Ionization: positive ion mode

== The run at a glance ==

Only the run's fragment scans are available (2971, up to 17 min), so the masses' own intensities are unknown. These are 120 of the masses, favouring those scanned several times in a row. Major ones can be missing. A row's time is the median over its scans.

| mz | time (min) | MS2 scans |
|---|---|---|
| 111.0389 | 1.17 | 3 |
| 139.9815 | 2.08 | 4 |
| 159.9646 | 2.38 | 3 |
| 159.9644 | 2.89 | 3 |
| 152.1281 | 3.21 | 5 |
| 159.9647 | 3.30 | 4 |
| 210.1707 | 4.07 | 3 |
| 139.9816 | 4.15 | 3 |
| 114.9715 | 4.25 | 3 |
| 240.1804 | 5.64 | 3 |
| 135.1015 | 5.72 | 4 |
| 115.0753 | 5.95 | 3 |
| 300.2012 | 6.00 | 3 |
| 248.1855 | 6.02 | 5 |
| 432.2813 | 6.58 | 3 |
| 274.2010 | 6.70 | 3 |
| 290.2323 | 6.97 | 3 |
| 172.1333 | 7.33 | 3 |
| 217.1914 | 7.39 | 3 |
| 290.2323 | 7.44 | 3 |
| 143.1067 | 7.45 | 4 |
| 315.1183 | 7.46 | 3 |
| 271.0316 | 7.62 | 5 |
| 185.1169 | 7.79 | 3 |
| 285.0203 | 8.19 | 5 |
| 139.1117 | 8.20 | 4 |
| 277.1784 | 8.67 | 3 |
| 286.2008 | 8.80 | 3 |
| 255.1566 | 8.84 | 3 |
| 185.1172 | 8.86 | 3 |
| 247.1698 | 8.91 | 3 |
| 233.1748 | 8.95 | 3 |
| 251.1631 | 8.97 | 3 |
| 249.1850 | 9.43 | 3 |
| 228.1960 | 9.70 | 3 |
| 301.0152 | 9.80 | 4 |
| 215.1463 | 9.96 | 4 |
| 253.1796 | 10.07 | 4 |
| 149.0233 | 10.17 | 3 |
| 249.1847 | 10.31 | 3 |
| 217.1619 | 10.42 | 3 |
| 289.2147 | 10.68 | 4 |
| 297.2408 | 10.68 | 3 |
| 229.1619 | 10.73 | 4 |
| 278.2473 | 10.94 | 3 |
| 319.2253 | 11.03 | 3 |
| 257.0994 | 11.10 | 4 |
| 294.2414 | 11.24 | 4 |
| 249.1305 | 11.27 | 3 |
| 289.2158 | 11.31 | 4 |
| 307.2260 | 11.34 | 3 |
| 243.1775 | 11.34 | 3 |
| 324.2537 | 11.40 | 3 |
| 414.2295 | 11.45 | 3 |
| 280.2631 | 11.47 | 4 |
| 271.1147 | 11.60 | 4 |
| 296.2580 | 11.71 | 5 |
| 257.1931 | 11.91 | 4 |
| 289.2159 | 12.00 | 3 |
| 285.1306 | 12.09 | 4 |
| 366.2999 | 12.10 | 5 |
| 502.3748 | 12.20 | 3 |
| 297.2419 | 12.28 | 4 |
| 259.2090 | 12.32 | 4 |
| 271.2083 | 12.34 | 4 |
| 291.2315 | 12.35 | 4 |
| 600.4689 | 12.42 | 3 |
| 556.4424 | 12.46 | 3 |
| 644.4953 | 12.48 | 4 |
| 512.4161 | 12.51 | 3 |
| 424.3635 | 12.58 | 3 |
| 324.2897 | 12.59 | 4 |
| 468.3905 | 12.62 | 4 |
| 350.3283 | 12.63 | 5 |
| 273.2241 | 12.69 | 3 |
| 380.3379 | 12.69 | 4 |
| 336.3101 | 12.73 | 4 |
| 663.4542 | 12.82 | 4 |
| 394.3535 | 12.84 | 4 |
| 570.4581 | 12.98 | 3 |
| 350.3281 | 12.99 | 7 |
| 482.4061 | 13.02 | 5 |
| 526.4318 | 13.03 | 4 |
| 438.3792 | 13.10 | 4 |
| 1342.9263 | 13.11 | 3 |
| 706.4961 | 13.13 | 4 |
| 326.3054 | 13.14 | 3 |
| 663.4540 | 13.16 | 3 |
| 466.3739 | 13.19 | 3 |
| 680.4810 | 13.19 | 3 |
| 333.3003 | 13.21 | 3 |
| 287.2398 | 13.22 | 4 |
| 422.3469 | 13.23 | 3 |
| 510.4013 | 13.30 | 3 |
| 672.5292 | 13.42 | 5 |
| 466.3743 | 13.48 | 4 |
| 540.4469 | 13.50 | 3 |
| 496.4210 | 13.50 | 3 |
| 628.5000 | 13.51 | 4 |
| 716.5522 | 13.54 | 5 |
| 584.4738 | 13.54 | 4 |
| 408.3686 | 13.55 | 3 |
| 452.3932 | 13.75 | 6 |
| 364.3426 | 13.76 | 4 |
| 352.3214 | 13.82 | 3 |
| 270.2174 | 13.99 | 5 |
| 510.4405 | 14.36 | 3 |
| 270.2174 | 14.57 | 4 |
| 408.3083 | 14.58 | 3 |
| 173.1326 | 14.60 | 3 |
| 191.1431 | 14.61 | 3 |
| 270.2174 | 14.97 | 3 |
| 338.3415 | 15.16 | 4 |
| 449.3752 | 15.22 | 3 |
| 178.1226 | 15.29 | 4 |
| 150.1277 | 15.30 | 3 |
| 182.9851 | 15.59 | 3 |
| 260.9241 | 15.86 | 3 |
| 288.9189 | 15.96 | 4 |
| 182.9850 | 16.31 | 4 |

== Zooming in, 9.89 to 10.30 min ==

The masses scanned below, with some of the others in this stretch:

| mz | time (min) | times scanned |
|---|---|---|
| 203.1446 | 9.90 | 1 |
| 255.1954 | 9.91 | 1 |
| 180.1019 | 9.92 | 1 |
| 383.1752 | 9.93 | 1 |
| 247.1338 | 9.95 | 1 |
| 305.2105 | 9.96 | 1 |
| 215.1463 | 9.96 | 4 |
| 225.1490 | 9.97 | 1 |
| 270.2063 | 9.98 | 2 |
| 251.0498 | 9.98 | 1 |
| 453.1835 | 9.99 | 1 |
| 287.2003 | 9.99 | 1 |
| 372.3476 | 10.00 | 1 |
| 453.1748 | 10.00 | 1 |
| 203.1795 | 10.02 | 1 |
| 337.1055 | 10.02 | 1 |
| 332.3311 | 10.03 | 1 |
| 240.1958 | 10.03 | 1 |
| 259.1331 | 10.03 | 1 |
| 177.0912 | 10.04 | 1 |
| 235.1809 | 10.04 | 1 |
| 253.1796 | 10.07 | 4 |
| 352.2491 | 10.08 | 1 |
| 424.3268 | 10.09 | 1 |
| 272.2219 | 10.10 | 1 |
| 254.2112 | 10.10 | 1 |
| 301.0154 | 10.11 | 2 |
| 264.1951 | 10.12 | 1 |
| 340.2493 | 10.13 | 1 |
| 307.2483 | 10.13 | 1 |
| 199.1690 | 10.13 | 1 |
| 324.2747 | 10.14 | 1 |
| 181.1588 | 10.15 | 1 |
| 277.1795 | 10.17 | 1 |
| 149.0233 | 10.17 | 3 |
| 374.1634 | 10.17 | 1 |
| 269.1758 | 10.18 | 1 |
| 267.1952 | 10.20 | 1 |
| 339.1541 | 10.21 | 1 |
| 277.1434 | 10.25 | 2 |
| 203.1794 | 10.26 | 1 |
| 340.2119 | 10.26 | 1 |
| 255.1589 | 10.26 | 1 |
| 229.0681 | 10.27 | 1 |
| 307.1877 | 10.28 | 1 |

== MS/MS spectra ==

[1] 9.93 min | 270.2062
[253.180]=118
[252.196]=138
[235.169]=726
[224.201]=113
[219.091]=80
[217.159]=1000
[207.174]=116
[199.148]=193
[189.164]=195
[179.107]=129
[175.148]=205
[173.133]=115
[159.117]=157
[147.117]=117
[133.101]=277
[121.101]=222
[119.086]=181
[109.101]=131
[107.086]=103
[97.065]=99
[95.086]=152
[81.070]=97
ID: Likely formula C15H24O3 ([M+NH4]+, ion C15H28NO3+).
Peak assignments:
  81.070 C6H9+
  95.086 C7H11+
  97.065 C6H9O+
  107.086 C8H11+
  109.101 C8H13+
  119.086 C9H11+
  121.101 C9H13+
  133.101 C10H13+
  147.117 C11H15+
  159.117 C12H15+
  173.133 C13H17+
  175.148 C13H19+
  189.164 C14H21+
  199.148 C15H19+
  207.174 C14H23O+
  217.159 C15H21O+
  224.201 C14H26NO+
  235.169 C15H23O2+
  252.196 C15H26NO2+
  253.180 C15H25O3+

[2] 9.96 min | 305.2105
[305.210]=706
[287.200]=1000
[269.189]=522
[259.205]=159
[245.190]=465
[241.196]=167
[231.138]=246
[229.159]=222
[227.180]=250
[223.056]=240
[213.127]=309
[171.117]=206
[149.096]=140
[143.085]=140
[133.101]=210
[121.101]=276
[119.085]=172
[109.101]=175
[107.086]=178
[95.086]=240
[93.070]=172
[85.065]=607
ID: Likely formula C19H28O3 ([M+H]+, ion C19H29O3+).
Peak assignments:
  85.065 C5H9O+
  93.070 C7H9+
  95.086 C7H11+
  107.086 C8H11+
  109.101 C8H13+
  119.085 C9H11+
  121.101 C9H13+
  133.101 C10H13+
  143.085 C11H11+
  149.096 C10H13O+
  171.117 C13H15+
  227.180 C17H23+
  229.159 C16H21O+
  231.138 C15H19O2+
  241.196 C18H25+
  245.190 C17H25O+
  259.205 C18H27O+
  269.189 C19H25O+
  287.200 C19H27O2+
  305.210 C19H29O3+ (precursor)

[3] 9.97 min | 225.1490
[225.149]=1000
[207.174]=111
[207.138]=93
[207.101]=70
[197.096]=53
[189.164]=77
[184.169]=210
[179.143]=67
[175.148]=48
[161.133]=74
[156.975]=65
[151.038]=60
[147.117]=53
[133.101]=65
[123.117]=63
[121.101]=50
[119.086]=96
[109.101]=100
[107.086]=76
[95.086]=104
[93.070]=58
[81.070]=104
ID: The ion is C13H21O3+.
Candidates for C13H20O3 [M+H]+, with the chance of each:
  Cadopherone A, CCC(C)C1=C2C(=O)OC(C)C(C)C2CO1: 4%
  CC12C=CC3(OO1)C(C)(C)CCCC3(C)O2: 4%
  Methyl jasmonate, CCC=CCC1C(=O)CCC1CC(=O)OC: 4%
  something else: 88%
Peak assignments:
  81.070 C6H9+
  93.070 C7H9+
  95.086 C7H11+
  107.086 C8H11+
  109.101 C8H13+
  119.086 C9H11+
  121.101 C9H13+
  123.117 C9H15+
  133.101 C10H13+
  147.117 C11H15+
  161.133 C12H17+
  179.143 C12H19O+
  207.138 C13H19O2+
  225.149 C13H21O3+ (precursor)

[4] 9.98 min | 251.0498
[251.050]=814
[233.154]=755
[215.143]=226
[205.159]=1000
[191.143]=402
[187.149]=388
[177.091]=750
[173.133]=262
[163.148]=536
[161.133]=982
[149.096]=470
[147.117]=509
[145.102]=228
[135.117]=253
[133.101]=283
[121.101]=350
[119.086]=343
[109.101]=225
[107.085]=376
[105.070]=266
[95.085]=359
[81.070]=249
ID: Best ion formula, uncertain: C10H16ClO3S+. Some main peaks are unassigned, so the spectrum may be mixed.

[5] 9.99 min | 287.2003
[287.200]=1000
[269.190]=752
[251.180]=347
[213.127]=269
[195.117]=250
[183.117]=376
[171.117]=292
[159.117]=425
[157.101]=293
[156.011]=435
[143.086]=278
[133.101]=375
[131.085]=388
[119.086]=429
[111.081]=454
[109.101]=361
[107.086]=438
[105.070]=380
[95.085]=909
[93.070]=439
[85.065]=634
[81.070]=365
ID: Elutes with scan 2, and together they fit one molecule, C19H28O3, as [M+H]+ there and [M+H-H2O]+ here. The ion is then C19H27O2+.
Peak assignments:
  81.070 C6H9+
  85.065 C5H9O+
  93.070 C7H9+
  95.085 C7H11+
  105.070 C8H9+
  107.086 C8H11+
  109.101 C8H13+
  111.081 C7H11O+
  119.086 C9H11+
  131.085 C10H11+
  133.101 C10H13+
  143.086 C11H11+
  157.101 C12H13+
  159.117 C12H15+
  171.117 C13H15+
  183.117 C14H15+
  213.127 C15H17O+
  251.180 C19H23+
  269.190 C19H25O+
  287.200 C19H27O2+ (precursor)

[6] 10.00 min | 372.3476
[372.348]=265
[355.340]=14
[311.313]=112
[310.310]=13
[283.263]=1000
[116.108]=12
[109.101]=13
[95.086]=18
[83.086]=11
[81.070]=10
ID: [M]+ of C22H46NO3; a weak lead is 2-hexadecanoyloxyethyl-(2-hydroxyethyl)-dimethylazanium, CCCCCCCCCCCCCCCC(=O)OCC[N+](C)(C)CCO or something close to it.
Peak assignments:
  283.263 C18H35O2+
  372.348 C22H46NO3+ (precursor)

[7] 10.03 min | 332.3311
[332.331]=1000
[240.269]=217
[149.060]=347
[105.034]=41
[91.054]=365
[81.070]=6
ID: The ion is C23H42N+.
Peak assignments:
  91.054 C7H7+
  240.269 C16H34N+
  332.331 C23H42N+ (precursor)

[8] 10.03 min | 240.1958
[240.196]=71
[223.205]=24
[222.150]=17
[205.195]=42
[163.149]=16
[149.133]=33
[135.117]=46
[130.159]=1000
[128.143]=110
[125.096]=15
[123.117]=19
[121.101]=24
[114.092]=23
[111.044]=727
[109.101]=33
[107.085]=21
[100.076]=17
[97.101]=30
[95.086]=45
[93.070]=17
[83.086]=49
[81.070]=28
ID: Likely formula C14H25NO2 ([M+H]+, ion C14H26NO2+).
Candidates for C14H25NO2 [M+H]+, with the chance of each:
  [5-[(octylamino)methyl]furan-2-yl]methanol, CCCCCCCCNCc1ccc(CO)o1: 45%
  [5-[(dibutylamino)methyl]furan-2-yl]methanol, CCCCN(CCCC)Cc1ccc(CO)o1: 24%
  [5-[[bis(2-methylpropyl)amino]methyl]furan-2-yl]methanol, CC(C)CN(Cc1ccc(CO)o1)CC(C)C: 4%
  something else: 27%
Peak assignments:
  83.086 C6H11+
  95.086 C7H11+
  111.044 C6H7O2+
  128.143 C8H18N+
  130.159 C8H20N+
  135.117 C10H15+
  240.196 C14H26NO2+ (precursor)

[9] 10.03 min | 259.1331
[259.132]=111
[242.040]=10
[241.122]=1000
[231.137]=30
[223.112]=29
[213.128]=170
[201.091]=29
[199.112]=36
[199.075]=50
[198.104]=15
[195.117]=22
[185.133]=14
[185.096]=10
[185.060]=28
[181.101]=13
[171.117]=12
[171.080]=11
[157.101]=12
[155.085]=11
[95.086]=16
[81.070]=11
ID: The ion is C16H19O3+.
Peak assignments:
  199.075 C13H11O2+
  213.128 C15H17O+
  241.122 C16H17O2+
  259.132 C16H19O3+ (precursor)

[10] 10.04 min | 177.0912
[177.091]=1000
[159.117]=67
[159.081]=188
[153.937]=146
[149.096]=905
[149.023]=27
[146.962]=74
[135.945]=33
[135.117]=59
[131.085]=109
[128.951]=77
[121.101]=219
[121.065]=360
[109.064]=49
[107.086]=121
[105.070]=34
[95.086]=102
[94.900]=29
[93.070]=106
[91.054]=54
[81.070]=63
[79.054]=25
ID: The ion is C11H13O2+.
Peak assignments:
  81.070 C6H9+
  91.054 C7H7+
  93.070 C7H9+
  95.086 C7H11+
  107.086 C8H11+
  109.064 C7H9O+
  121.065 C8H9O+
  121.101 C9H13+
  131.085 C10H11+
  149.096 C10H13O+
  159.081 C11H11O+
  177.091 C11H13O2+ (precursor)

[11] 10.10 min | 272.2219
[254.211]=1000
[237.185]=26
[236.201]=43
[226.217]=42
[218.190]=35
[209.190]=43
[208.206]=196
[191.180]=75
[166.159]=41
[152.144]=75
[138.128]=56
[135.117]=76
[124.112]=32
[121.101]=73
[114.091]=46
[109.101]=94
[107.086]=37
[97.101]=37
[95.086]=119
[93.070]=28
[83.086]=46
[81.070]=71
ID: Likely formula C15H29NO3 ([M+H]+, ion C15H30NO3+).
Candidates for C15H29NO3 [M+H]+, with the chance of each:
  15-amino-15-oxopentadecanoic acid, NC(=O)CCCCCCCCCCCCCC(=O)O (in silico): 16%
  something else: 84%
Peak assignments:
  81.070 C6H9+
  83.086 C6H11+
  95.086 C7H11+
  109.101 C8H13+
  114.091 C6H12NO+
  121.101 C9H13+
  135.117 C10H15+
  138.128 C9H16N+
  152.144 C10H18N+
  166.159 C11H20N+
  191.180 C14H23+
  208.206 C14H26N+
  209.190 C14H25O+
  226.217 C14H28NO+
  236.201 C15H26NO+
  254.211 C15H28NO2+

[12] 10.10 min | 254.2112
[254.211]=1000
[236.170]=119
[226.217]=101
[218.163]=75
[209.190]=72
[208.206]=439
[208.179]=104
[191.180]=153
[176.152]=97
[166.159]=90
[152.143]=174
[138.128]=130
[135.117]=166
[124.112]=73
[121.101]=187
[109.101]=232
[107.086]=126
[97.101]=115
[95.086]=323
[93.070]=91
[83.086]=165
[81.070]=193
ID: Comes out with scan 11, and together they fit one molecule, C15H29NO3, as [M+H]+ there and [M+H-H2O]+ here. So this ion is probably C15H28NO2+.
Peak assignments:
  81.070 C6H9+
  83.086 C6H11+
  93.070 C7H9+
  95.086 C7H11+
  97.101 C7H13+
  107.086 C8H11+
  109.101 C8H13+
  121.101 C9H13+
  124.112 C8H14N+
  135.117 C10H15+
  138.128 C9H16N+
  152.143 C10H18N+
  166.159 C11H20N+
  191.180 C14H23+
  208.206 C14H26N+
  209.190 C14H25O+
  226.217 C14H28NO+
  254.211 C15H28NO2+ (precursor)

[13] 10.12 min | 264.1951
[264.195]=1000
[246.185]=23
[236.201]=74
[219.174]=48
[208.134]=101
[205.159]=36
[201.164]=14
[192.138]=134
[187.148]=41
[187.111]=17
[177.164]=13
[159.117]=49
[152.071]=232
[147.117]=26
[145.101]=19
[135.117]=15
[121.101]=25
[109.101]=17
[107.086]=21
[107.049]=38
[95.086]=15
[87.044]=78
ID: The ion is C16H26NO2+.
Peak assignments:
  87.044 C4H7O2+
  95.086 C7H11+
  107.049 C7H7O+
  107.086 C8H11+
  109.101 C8H13+
  121.101 C9H13+
  135.117 C10H15+
  145.101 C11H13+
  147.117 C11H15+
  152.071 C8H10NO2+
  159.117 C12H15+
  177.164 C13H21+
  187.111 C13H15O+
  187.148 C14H19+
  192.138 C12H18NO+
  201.164 C15H21+
  205.159 C14H21O+
  208.134 C12H18NO2+
  219.174 C15H23O+
  236.201 C15H26NO+
  246.185 C16H24NO+
  264.195 C16H26NO2+ (precursor)

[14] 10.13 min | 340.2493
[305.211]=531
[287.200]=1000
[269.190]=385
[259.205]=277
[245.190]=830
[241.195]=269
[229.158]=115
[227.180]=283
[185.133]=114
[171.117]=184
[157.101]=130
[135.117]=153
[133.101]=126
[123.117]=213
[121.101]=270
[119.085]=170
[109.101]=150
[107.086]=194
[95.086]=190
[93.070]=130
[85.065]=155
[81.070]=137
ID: Likely formula C19H30O4 ([M+NH4]+, ion C19H34NO4+).
Peak assignments:
  81.070 C6H9+
  85.065 C5H9O+
  93.070 C7H9+
  95.086 C7H11+
  107.086 C8H11+
  109.101 C8H13+
  119.085 C9H11+
  121.101 C9H13+
  123.117 C9H15+
  133.101 C10H13+
  135.117 C10H15+
  157.101 C12H13+
  171.117 C13H15+
  185.133 C14H17+
  227.180 C17H23+
  229.158 C16H21O+
  241.195 C18H25+
  245.190 C17H25O+
  259.205 C18H27O+
  269.190 C19H25O+
  287.200 C19H27O2+
  305.211 C19H29O3+

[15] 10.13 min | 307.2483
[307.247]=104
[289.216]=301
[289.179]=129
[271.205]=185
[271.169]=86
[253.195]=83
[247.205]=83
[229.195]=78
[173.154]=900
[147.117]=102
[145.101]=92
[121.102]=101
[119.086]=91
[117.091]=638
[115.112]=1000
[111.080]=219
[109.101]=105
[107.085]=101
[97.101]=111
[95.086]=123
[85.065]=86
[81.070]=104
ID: Likely formula C16H34O5 ([M+H]+, ion C16H35O5+). Class: Organooxygen compounds.
Peak assignments:
  81.070 C6H9+
  85.065 C5H9O+
  95.086 C7H11+
  97.101 C7H13+
  107.085 C8H11+
  109.101 C8H13+
  111.080 C7H11O+
  115.112 C7H15O+
  117.091 C6H13O2+
  119.086 C9H11+
  121.102 C9H13+
  145.101 C11H13+
  147.117 C11H15+
  173.154 C10H21O2+
  307.247 C16H35O5+ (precursor)

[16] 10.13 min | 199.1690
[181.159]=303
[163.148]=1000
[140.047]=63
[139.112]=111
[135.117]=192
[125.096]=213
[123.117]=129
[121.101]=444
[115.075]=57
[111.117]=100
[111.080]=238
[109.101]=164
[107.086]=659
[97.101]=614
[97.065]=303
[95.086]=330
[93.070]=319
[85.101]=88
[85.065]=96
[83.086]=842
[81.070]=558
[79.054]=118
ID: Tentatively 5-Dodecanolide, CCCCCCCC1CCCC(=O)O1 (C12H22O2, [M+H]+).
Candidates for C12H22O2 [M+H]+, with the chance of each:
  5-Dodecanolide, CCCCCCCC1CCCC(=O)O1: 69%
  gamma-Dodecalactone, CCCCCCCCC1CCC(=O)O1: 5%
  7-Hexyloxepan-2-one, CCCCCCC1CCCCC(=O)O1: 5%
  something else: 21%
Peak assignments:
  79.054 C6H7+
  81.070 C6H9+
  83.086 C6H11+
  85.065 C5H9O+
  85.101 C6H13+
  93.070 C7H9+
  95.086 C7H11+
  97.065 C6H9O+
  97.101 C7H13+
  107.086 C8H11+
  109.101 C8H13+
  111.080 C7H11O+
  111.117 C8H15+
  115.075 C6H11O2+
  121.101 C9H13+
  123.117 C9H15+
  125.096 C8H13O+
  135.117 C10H15+
  139.112 C9H15O+
  163.148 C12H19+
  181.159 C12H21O+

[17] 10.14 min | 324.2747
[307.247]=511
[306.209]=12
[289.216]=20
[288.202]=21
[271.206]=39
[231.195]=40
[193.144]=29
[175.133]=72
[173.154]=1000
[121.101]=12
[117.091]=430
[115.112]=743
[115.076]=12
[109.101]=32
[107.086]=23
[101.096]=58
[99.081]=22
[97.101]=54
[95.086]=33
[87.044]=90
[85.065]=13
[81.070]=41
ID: Appears at about the same time as scan 15, and the two masses fit one molecule, C16H34O5, as [M+H]+ there and [M+NH4]+ here. That would make the ion C16H38NO5+.
Candidates for C16H34O5 [M+NH4]+, with the chance of each:
  CCCCOCC(C)OCC(C)OCC(C)OCC(C)O: 45%
  3-[3-[3-(3-butoxypropoxy)propoxy]propoxy]propan-1-ol, CCCCOCCCOCCCOCCCOCCCO: 16%
  2-[2-[2-(2-butoxypropoxy)propoxy]propoxy]propan-1-ol, CCCCOC(C)COC(C)COC(C)COC(C)CO: 4%
  something else: 35%
Peak assignments:
  81.070 C6H9+
  87.044 C4H7O2+
  97.101 C7H13+
  101.096 C6H13O+
  115.112 C7H15O+
  117.091 C6H13O2+
  173.154 C10H21O2+
  175.133 C9H19O3+
  307.247 C16H35O5+

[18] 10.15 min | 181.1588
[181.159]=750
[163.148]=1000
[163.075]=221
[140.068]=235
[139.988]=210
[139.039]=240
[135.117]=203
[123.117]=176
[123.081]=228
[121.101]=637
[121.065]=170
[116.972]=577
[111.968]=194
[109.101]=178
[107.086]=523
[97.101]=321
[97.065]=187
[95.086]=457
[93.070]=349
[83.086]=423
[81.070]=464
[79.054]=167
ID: Appears at about the same time as scan 16, and the two masses fit one molecule, C12H22O2, as [M+H]+ there and [M+H-H2O]+ here. The ion is then C12H21O+.
Peak assignments:
  79.054 C6H7+
  81.070 C6H9+
  83.086 C6H11+
  93.070 C7H9+
  95.086 C7H11+
  97.065 C6H9O+
  97.101 C7H13+
  107.086 C8H11+
  109.101 C8H13+
  121.101 C9H13+
  123.081 C8H11O+
  123.117 C9H15+
  135.117 C10H15+
  163.148 C12H19+
  181.159 C12H21O+ (precursor)

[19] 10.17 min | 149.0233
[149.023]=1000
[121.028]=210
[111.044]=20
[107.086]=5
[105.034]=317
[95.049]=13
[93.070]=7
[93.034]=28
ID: The ion is C8H5O3+.
Peak assignments:
  93.034 C6H5O+
  105.034 C7H5O+
  121.028 C7H5O2+
  149.023 C8H5O3+ (precursor)

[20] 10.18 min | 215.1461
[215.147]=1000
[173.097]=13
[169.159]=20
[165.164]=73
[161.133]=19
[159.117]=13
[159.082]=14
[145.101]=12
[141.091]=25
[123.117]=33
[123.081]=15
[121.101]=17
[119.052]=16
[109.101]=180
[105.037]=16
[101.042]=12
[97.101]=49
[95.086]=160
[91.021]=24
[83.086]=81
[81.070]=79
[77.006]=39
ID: Likely formula C12H22OS ([M+H]+, ion C12H23OS+).
Peak assignments:
  77.006 C2H5OS+
  81.070 C6H9+
  83.086 C6H11+
  91.021 C3H7OS+
  95.086 C7H11+
  97.101 C7H13+
  101.042 C5H9S+
  105.037 C4H9OS+
  109.101 C8H13+
  119.052 C5H11OS+
  121.101 C9H13+
  123.081 C8H11O+
  123.117 C9H15+
  161.133 C12H17+
  165.164 C12H21+
  169.159 C11H21O+
  215.147 C12H23OS+ (precursor)

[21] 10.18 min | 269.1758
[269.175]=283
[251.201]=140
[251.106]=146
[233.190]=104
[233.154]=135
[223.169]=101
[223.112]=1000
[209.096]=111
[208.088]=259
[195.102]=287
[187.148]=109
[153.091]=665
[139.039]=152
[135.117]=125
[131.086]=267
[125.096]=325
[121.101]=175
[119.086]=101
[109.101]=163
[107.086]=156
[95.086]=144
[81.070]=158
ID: Best ion formula, uncertain: C15H25O4+.
Peak assignments:
  81.070 C6H9+
  95.086 C7H11+
  107.086 C8H11+
  109.101 C8H13+
  119.086 C9H11+
  121.101 C9H13+
  125.096 C8H13O+
  131.086 C10H11+
  135.117 C10H15+
  139.039 C7H7O3+
  153.091 C9H13O2+
  187.148 C14H19+
  195.102 C11H15O3+
  223.169 C14H23O2+
  233.154 C15H21O2+
  269.175 C15H25O4+ (precursor)

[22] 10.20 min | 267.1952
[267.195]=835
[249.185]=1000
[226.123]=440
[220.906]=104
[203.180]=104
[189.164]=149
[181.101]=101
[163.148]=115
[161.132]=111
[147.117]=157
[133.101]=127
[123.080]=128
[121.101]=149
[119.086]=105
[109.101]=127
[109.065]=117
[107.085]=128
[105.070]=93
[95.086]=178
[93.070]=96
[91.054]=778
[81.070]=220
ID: The ion is C16H27O3+.
Peak assignments:
  81.070 C6H9+
  91.054 C7H7+
  93.070 C7H9+
  95.086 C7H11+
  105.070 C8H9+
  107.085 C8H11+
  109.065 C7H9O+
  109.101 C8H13+
  119.086 C9H11+
  121.101 C9H13+
  123.080 C8H11O+
  133.101 C10H13+
  147.117 C11H15+
  161.132 C12H17+
  163.148 C12H19+
  189.164 C14H21+
  203.180 C15H23+
  249.185 C16H25O2+
  267.195 C16H27O3+ (precursor)

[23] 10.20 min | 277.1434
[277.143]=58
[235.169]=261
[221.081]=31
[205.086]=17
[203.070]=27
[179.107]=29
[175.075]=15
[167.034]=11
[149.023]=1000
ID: The ion is C16H21O4+. Class: Benzene and substituted derivatives.
Peak assignments:
  149.023 C8H5O3+
  277.143 C16H21O4+ (precursor)

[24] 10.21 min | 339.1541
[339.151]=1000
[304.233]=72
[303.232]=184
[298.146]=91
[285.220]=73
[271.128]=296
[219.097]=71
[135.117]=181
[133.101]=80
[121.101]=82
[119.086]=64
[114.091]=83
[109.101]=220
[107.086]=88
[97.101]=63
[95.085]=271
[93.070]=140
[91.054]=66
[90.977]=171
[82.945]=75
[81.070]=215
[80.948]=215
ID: By mass alone: 135.117 C10H15+, 133.101 C10H13+, 121.101 C9H13+, 119.086 C9H11+, 109.101 C8H13+, 107.086 C8H11+, 97.101 C7H13+, 95.085 C7H11+, 93.070 C7H9+, 91.054 C7H7+, 81.070 C6H9+.

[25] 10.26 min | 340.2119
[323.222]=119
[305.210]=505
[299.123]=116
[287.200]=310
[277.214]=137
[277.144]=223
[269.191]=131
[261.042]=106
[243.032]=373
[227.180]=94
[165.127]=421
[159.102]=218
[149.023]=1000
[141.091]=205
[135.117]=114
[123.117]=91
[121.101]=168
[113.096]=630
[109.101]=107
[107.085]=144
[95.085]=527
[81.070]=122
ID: Likely formula C18H26O5 ([M+NH4]+, ion C18H30NO5+). Class: Benzene and substituted derivatives.
Peak assignments:
  81.070 C6H9+
  95.085 C7H11+
  107.085 C8H11+
  109.101 C8H13+
  113.096 C7H13O+
  121.101 C9H13+
  123.117 C9H15+
  135.117 C10H15+
  141.091 C8H13O2+
  149.023 C8H5O3+
  159.102 C8H15O3+
  165.127 C11H17O+
  227.180 C17H23+
  277.144 C16H21O4+

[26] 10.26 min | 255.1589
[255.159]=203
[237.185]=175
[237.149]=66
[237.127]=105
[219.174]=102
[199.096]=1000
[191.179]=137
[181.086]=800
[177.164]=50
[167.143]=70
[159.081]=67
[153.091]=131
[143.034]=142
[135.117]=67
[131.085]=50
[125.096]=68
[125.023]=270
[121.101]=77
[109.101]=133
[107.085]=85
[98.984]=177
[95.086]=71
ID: Likely formula C14H22O4 ([M+H]+, ion C14H23O4+).
Peak assignments:
  95.086 C7H11+
  107.085 C8H11+
  109.101 C8H13+
  121.101 C9H13+
  125.023 C6H5O3+
  125.096 C8H13O+
  131.085 C10H11+
  135.117 C10H15+
  143.034 C6H7O4+
  153.091 C9H13O2+
  159.081 C11H11O+
  167.143 C11H19O+
  177.164 C13H21+
  181.086 C10H13O3+
  199.096 C10H15O4+
  237.149 C14H21O3+
  255.159 C14H23O4+ (precursor)

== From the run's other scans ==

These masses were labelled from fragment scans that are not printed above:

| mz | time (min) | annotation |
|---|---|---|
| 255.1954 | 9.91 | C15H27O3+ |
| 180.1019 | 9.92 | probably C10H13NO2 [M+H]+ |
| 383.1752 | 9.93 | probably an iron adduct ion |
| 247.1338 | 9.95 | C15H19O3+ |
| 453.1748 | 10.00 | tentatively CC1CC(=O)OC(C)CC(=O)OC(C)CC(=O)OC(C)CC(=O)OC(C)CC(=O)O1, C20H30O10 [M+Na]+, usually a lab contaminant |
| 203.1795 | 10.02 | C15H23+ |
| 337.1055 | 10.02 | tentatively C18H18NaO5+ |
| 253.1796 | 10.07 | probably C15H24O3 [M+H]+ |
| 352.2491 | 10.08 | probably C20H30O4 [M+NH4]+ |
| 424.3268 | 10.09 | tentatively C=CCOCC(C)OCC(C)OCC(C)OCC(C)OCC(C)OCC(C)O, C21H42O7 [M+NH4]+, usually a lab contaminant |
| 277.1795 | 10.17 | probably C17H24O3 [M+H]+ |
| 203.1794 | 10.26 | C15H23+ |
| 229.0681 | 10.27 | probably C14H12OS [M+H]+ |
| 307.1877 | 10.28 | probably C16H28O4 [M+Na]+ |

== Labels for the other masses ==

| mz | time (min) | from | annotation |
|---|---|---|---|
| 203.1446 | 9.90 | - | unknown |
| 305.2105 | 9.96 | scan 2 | probably C19H28O3 [M+H]+ |
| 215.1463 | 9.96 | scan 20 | probably C12H22OS [M+H]+ |
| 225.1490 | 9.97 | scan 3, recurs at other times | C13H21O3+ (perhaps background, or a peak's tail) |
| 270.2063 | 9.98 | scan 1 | probably C15H24O3 [M+NH4]+ |
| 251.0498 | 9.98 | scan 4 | tentatively C10H16ClO3S+ (the spectrum may be mixed) |
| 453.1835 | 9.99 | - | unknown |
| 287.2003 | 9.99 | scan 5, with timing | probably [M+H-H2O]+ of the molecule that gives 305.2105 (C19H28O3) |
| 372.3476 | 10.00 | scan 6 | tentatively 2-hexadecanoyloxyethyl-(2-hydroxyethyl)-dimethylazanium or an isomer, C22H46NO3 [M]+ |
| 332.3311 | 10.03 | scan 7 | C23H42N+ |
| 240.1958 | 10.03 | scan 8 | probably C14H25NO2 [M+H]+ |
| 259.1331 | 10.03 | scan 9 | C16H19O3+ |
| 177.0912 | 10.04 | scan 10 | C11H13O2+ |
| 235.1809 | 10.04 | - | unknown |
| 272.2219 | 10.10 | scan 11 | probably C15H29NO3 [M+H]+ |
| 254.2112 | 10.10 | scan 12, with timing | probably [M+H-H2O]+ of the molecule that gives 272.2219 (C15H29NO3) |
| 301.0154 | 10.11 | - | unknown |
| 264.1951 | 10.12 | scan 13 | C16H26NO2+ |
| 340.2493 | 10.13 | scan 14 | probably C19H30O4 [M+NH4]+ |
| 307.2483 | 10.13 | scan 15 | probably C16H34O5 [M+H]+ |
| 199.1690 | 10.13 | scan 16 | tentatively 5-Dodecanolide, C12H22O2 [M+H]+ |
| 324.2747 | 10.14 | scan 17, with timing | probably [M+NH4]+ of the molecule that gives 307.2483 (C16H34O5) |
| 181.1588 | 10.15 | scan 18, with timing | probably [M+H-H2O]+ of the molecule that gives 199.1690 (tentatively 5-Dodecanolide) |
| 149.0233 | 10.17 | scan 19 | C8H5O3+ |
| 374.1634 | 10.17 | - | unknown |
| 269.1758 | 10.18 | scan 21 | tentatively C15H25O4+ |
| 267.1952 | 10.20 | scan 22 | C16H27O3+ |
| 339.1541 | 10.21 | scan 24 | unknown |
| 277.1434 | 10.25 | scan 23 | C16H21O4+ |
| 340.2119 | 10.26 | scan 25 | probably C18H26O5 [M+NH4]+ |
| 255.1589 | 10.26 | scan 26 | probably C14H22O4 [M+H]+ |

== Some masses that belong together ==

- At 9.96 min, 2 masses probably come from one molecule, C19H28O3: 305.2105 [M+H]+ and 287.2003 [M+H-H2O]+.
- At 10.10 min, 2 masses probably come from one molecule, C15H29NO3: 272.2219 [M+H]+ and 254.2112 [M+H-H2O]+.
- At 10.13 min, 2 masses probably come from one molecule, C16H34O5: 307.2483 [M+H]+ and 324.2747 [M+NH4]+.
- At 10.13 min, 2 masses probably come from one molecule, tentatively 5-Dodecanolide (C12H22O2): 199.1690 [M+H]+ and 181.1588 [M+H-H2O]+.